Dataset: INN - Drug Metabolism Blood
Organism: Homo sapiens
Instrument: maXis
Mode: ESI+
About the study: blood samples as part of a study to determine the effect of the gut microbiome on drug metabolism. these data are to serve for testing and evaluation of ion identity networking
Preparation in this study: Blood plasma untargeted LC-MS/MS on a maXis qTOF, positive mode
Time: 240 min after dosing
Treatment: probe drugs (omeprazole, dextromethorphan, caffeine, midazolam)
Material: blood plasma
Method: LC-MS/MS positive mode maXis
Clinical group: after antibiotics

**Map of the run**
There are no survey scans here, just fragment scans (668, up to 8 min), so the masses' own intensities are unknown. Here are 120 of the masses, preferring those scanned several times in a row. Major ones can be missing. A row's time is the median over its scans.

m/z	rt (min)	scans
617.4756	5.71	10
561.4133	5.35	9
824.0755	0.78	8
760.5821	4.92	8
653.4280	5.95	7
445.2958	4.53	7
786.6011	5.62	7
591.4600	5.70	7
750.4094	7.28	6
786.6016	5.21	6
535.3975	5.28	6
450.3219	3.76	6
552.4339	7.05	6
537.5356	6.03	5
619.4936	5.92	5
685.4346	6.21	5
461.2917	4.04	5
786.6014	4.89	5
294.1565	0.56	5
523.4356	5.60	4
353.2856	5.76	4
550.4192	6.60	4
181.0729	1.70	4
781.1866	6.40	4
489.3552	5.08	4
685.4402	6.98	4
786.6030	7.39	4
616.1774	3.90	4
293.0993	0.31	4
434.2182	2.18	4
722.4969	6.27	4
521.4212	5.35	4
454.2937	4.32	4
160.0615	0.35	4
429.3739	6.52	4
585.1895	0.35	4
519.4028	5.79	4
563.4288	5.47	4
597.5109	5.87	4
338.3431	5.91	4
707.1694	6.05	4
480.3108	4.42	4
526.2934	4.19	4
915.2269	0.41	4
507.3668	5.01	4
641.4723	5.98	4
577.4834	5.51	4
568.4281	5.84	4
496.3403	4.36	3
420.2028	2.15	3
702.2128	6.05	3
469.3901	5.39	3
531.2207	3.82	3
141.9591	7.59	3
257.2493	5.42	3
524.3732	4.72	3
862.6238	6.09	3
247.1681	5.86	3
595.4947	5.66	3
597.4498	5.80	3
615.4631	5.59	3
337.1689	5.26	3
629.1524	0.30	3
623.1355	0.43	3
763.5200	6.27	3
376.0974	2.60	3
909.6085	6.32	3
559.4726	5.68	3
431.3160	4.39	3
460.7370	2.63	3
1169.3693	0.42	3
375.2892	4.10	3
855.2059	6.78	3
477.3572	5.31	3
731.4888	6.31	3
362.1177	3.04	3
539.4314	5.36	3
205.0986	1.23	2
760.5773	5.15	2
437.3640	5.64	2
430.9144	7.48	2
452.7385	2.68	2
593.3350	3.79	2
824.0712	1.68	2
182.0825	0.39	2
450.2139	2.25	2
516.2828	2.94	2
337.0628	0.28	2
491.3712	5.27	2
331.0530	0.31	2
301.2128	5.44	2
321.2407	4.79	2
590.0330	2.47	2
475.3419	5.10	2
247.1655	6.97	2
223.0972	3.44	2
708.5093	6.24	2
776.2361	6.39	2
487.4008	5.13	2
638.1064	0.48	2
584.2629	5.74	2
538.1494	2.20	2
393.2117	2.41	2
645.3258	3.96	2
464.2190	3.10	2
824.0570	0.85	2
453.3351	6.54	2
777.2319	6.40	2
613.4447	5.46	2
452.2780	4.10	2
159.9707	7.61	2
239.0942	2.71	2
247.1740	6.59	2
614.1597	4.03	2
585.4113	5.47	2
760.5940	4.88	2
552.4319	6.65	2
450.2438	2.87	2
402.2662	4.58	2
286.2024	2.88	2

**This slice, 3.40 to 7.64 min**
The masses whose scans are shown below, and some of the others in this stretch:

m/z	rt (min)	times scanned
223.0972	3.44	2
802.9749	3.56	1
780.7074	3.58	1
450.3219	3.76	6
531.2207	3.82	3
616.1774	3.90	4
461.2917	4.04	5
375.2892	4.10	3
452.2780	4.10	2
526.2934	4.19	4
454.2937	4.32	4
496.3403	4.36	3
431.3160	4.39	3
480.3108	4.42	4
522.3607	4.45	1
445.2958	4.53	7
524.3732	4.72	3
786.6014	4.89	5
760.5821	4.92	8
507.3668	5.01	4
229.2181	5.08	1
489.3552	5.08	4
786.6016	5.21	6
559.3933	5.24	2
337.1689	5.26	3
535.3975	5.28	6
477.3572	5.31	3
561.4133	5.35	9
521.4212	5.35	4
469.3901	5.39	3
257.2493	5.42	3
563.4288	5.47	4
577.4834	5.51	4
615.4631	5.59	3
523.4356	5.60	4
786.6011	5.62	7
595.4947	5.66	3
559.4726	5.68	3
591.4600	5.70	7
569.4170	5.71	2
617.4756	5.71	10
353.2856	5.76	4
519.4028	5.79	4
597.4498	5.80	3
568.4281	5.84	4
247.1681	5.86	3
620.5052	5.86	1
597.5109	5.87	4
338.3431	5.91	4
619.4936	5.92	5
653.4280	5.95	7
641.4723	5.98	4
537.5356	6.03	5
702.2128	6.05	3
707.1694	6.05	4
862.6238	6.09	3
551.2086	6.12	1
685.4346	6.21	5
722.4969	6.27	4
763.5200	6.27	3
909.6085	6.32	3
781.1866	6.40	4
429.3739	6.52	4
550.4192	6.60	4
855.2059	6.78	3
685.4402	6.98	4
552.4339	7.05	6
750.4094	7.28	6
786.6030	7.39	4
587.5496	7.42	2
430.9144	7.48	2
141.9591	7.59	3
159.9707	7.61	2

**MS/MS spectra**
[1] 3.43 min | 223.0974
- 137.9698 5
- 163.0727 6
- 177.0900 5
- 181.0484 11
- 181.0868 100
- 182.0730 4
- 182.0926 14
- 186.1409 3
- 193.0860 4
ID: Ion formula C12H15O4+; adduct and structure open.
Fragment ions:
177.0900: C11H13O2+ (CH2O2 lost)
181.0484: C9H9O4+ (C3H6 lost)
181.0868: C10H13O3+ (C2H2O lost)

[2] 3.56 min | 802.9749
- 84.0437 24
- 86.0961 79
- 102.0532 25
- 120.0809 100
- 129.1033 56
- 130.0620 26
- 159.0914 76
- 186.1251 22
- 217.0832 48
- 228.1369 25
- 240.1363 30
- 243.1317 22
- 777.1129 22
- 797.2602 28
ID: By mass alone: 102.0532 C4H8NO2+, 86.0961 C5H12N+. Commonly read as 86.0961 (leucine or isoleucine immonium), though other structures fit. No confident formula. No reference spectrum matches.

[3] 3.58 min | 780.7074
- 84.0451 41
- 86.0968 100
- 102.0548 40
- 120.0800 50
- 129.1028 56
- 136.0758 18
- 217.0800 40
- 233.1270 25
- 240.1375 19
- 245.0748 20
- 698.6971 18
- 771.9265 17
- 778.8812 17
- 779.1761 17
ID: By mass alone: 102.0548 C4H8NO2+, 86.0968 C5H12N+, 84.0451 C4H6NO+. Commonly read as 86.0968 (leucine or isoleucine immonium), 84.0451 (glutamate or glutamine fragment), though other structures fit. No confident formula. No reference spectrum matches.

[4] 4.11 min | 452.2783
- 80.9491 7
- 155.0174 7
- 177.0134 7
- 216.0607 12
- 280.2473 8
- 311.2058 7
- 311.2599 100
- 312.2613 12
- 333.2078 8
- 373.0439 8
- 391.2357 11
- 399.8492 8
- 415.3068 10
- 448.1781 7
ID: Level 3: LPE 16:1 | C21H42NO7P | [M+H]+.
Fragment ions:
216.0607: C5H15NO6P+
311.2599: C19H35O3+ (C2H8NO4P lost)
333.2078: C20H29O4+

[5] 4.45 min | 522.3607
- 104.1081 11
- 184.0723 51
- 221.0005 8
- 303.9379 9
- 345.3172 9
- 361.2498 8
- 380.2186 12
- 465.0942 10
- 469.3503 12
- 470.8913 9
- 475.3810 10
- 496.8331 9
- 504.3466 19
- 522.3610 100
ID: Ion formula probably C26H53NO7P+.
Fragment ions:
104.1081: C5H14NO+
184.0723: C5H15NO4P+
345.3172: C24H41O+
361.2498: C19H38O4P+ (C7H15NO3 lost)
380.2186: C17H35NO6P+ (C9H18O lost)
504.3466: C26H51NO6P+ (H2O lost)
522.3610: C26H53NO7P+ (precursor)

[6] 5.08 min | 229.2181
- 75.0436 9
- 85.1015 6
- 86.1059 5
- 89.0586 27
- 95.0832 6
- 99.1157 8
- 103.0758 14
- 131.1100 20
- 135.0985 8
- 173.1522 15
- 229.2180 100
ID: C14H29O2+; most likely C14H28O2 as [M+H]+. No structure assigned.
Fragment ions:
75.0436: C3H7O2+ (C11H22 lost)
85.1015: C6H13+ (C8H16O2 lost)
99.1157: C7H15+ (C7H14O2 lost)
103.0758: C5H11O2+ (C9H18 lost)
173.1522: C10H21O2+ (C4H8 lost)
229.2180: C14H29O2+ (precursor)

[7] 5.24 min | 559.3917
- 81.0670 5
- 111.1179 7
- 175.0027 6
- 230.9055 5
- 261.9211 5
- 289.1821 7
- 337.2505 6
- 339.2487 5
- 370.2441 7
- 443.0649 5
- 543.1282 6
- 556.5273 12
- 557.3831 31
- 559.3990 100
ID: By mass alone: 111.1179 C8H15+. No confident formula. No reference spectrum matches.

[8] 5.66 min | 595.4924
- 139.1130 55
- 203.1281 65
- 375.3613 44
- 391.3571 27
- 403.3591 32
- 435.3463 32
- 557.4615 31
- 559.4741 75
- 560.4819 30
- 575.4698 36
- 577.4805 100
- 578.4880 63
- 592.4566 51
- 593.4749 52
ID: Ion formula probably C36H67O6+.
Fragment ions:
139.1130: C9H15O+
203.1281: C10H19O4+
375.3613: C26H47O+
391.3571: C26H47O2+
403.3591: C27H47O2+ (C9H20O4 lost)
435.3463: C27H47O4+ (C9H20O2 lost)
559.4741: C36H63O4+ (2 H2O lost)
577.4805: C36H65O5+ (H2O lost)

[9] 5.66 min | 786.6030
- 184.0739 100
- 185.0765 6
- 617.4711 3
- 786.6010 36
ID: Ion formula probably C44H85NO8P+. Class: Glycerophospholipids.

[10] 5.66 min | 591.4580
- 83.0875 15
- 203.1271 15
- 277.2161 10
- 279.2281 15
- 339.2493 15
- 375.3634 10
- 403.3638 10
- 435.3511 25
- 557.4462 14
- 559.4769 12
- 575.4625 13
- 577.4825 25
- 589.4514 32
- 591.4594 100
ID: Ion formula probably C36H63O6+. This scan alone may not settle the call.

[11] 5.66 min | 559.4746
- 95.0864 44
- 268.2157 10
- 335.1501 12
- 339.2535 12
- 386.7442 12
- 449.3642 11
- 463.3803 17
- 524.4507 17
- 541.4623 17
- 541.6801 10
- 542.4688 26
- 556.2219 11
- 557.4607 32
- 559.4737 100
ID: Ion formula probably C36H63O4+. This scan alone may not settle the call.

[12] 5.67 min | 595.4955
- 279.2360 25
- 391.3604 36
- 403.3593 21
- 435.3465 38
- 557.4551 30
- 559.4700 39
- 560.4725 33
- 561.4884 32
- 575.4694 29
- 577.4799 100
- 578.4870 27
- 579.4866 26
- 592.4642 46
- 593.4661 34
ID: Ion formula probably C36H67O6+.
Fragment ions:
391.3604: C26H47O2+
403.3593: C27H47O2+ (C9H20O4 lost)
435.3465: C27H47O4+ (C9H20O2 lost)
559.4700: C36H63O4+ (2 H2O lost)
577.4799: C36H65O5+ (H2O lost)

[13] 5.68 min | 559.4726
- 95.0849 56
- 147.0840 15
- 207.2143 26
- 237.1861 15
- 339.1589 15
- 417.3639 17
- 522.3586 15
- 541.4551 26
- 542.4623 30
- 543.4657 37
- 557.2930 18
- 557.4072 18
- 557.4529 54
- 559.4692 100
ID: Ion formula probably C36H63O4+. This scan alone may not settle the call.

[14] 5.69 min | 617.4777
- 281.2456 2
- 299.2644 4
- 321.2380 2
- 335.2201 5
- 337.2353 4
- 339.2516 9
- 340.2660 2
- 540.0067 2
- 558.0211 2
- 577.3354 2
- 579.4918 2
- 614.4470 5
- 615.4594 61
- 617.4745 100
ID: Ion formula probably C36H66NaO6+.

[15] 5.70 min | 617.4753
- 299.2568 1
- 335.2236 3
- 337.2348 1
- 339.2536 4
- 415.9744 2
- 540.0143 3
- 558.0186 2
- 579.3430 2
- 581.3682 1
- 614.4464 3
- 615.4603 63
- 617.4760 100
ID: Ion formula probably C36H66NaO6+.

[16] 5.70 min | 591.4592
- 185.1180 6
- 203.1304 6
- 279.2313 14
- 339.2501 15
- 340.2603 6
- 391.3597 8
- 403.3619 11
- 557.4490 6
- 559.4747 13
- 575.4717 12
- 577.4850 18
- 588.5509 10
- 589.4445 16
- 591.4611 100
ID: No confident formula. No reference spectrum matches.

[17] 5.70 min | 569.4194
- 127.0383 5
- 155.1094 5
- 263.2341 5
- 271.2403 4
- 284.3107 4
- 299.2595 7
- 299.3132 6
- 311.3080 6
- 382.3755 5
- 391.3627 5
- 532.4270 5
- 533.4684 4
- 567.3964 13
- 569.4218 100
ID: Ion formula probably C34H58NaO5+. Another ion of the same compound would help confirm this.

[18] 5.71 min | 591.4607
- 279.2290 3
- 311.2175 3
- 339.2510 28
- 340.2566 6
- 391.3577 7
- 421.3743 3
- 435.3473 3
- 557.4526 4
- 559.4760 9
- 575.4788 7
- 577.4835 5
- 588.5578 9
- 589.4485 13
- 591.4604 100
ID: Ion formula probably C36H63O6+. This scan alone may not settle the call.

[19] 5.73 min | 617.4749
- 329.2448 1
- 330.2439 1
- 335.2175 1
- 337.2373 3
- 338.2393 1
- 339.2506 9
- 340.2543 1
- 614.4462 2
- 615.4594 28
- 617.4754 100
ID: C36H66NaO6+; most likely C36H66O6 as [M+Na]+. No structure assigned.

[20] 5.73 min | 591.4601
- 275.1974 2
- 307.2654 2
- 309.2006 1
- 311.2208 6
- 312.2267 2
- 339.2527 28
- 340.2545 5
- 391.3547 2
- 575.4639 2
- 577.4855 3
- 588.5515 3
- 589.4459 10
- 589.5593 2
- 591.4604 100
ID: Ion formula probably C36H63O6+. This scan alone may not settle the call.
Fragment ions:
275.1974: C18H27O2+
307.2654: C20H35O2+
311.2208: C18H31O4+
339.2527: C20H35O4+
391.3547: C26H47O2+
591.4604: C36H63O6+ (precursor)

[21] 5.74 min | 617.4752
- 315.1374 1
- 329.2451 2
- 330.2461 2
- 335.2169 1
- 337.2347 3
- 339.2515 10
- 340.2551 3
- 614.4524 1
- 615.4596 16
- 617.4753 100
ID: C36H66NaO6+; most likely C36H66O6 as [M+Na]+. No structure assigned.

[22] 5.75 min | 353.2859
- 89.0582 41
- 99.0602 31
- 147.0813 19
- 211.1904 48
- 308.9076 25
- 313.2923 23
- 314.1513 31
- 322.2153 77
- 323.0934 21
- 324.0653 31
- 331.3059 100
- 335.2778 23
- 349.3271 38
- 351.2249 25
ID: Precursor loses H2O to 335.2778. By mass alone: 89.0582 C4H9O2+. Commonly read as 89.0582 (polyethylene glycol unit), though other structures fit. No confident formula. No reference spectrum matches.

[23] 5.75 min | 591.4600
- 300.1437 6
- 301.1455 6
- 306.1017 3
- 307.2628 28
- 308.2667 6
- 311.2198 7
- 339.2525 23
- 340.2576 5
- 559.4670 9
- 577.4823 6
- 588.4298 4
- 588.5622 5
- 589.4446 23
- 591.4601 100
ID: Ion formula probably C36H63O6+. This scan alone may not settle the call.

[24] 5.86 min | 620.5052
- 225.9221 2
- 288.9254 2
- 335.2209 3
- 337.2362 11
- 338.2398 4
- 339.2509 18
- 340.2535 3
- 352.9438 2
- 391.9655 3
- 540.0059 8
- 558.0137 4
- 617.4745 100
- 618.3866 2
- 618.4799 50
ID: Formula candidates: C34H71NO6P+, score 0.16. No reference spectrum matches.

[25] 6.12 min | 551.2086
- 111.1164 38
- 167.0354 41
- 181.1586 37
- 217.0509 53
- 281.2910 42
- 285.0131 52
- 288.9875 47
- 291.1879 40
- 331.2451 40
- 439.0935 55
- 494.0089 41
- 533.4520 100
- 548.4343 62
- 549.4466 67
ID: By mass alone: 111.1164 C8H15+. No confident formula. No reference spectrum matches.

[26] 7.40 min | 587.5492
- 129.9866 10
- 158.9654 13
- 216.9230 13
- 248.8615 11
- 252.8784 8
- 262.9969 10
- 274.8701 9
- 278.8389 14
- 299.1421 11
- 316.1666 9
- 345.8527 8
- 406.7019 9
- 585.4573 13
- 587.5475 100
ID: Ion formula C36H72N2NaO2+; adduct and structure open. Another ion of the same compound would help confirm this.

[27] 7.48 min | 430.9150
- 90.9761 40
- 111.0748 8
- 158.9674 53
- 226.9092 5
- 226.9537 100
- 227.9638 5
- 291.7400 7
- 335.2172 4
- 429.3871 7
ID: Likely salt cluster ion.

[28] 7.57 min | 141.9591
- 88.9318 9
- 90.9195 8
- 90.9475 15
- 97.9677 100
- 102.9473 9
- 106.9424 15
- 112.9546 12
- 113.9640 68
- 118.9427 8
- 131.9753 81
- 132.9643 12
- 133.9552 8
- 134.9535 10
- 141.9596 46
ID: Likely inorganic or metal-containing ion.

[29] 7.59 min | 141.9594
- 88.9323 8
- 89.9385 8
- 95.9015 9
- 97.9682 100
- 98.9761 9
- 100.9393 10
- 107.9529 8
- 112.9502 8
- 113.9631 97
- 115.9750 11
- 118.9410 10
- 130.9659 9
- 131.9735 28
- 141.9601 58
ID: Likely inorganic or metal-containing ion.

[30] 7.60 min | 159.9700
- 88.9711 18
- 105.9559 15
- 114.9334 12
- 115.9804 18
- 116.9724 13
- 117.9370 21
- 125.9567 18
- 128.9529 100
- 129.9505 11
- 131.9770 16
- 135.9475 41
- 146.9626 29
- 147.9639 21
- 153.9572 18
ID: Likely inorganic or metal-containing ion.

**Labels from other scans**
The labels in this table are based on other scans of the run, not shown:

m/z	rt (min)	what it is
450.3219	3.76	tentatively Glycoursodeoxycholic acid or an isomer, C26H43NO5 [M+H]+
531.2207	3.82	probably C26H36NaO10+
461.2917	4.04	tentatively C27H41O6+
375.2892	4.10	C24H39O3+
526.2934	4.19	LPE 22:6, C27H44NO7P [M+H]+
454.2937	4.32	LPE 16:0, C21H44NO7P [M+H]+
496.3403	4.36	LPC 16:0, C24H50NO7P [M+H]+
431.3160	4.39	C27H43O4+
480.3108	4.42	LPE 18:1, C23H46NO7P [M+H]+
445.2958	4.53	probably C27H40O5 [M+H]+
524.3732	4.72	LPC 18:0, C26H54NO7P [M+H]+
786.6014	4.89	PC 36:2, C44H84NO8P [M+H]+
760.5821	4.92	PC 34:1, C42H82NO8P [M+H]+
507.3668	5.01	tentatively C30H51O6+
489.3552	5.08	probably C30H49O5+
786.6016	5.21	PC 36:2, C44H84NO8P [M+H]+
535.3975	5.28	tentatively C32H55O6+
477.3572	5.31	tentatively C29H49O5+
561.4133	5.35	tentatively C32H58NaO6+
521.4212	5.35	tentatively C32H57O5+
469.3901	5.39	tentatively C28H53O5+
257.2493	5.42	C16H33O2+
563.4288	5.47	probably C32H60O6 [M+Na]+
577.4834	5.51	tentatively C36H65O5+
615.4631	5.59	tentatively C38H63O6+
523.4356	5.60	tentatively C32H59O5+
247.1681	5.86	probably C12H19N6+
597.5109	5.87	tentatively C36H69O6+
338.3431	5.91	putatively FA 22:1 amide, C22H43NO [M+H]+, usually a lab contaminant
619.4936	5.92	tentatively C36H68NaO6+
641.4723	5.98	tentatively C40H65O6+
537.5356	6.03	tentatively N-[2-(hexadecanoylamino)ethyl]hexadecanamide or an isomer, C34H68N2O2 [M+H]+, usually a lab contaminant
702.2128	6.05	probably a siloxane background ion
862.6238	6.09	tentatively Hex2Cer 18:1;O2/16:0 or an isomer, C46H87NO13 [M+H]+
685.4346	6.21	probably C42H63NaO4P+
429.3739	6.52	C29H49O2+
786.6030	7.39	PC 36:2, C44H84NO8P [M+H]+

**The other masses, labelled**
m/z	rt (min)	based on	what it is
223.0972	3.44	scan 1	C12H15O4+
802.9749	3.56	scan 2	unknown
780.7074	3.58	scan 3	unknown
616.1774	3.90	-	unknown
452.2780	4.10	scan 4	LPE 16:1, C21H42NO7P [M+H]+
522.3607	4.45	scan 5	tentatively C26H53NO7P+
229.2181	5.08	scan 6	probably C14H28O2 [M+H]+
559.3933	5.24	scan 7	unknown
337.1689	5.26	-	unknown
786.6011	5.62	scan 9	tentatively C44H85NO8P+
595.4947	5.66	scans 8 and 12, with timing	probably [M+H]+ of the molecule that gives 617.4756 (C36H66O6)
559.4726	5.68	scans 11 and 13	tentatively C36H63O4+
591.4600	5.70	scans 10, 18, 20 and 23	tentatively C36H63O6+
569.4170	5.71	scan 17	tentatively C34H58NaO5+
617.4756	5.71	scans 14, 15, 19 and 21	probably C36H66O6 [M+Na]+
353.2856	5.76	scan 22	unknown
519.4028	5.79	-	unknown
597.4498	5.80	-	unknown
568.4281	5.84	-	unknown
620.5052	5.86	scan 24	unknown
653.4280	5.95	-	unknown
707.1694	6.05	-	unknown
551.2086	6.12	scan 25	unknown
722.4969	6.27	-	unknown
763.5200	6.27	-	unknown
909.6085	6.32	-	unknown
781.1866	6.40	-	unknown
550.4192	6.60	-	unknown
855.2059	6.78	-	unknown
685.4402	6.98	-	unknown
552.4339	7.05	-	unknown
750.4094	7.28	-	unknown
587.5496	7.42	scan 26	probably C36H72N2NaO2+
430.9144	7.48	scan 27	probably a salt cluster ion
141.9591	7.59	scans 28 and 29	probably an inorganic or metal-containing ion
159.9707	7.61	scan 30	probably an inorganic or metal-containing ion

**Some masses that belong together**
- At 5.71 min, 2 masses probably come from one molecule, C36H66O6: 617.4756 [M+Na]+ and 595.4947 [M+H]+.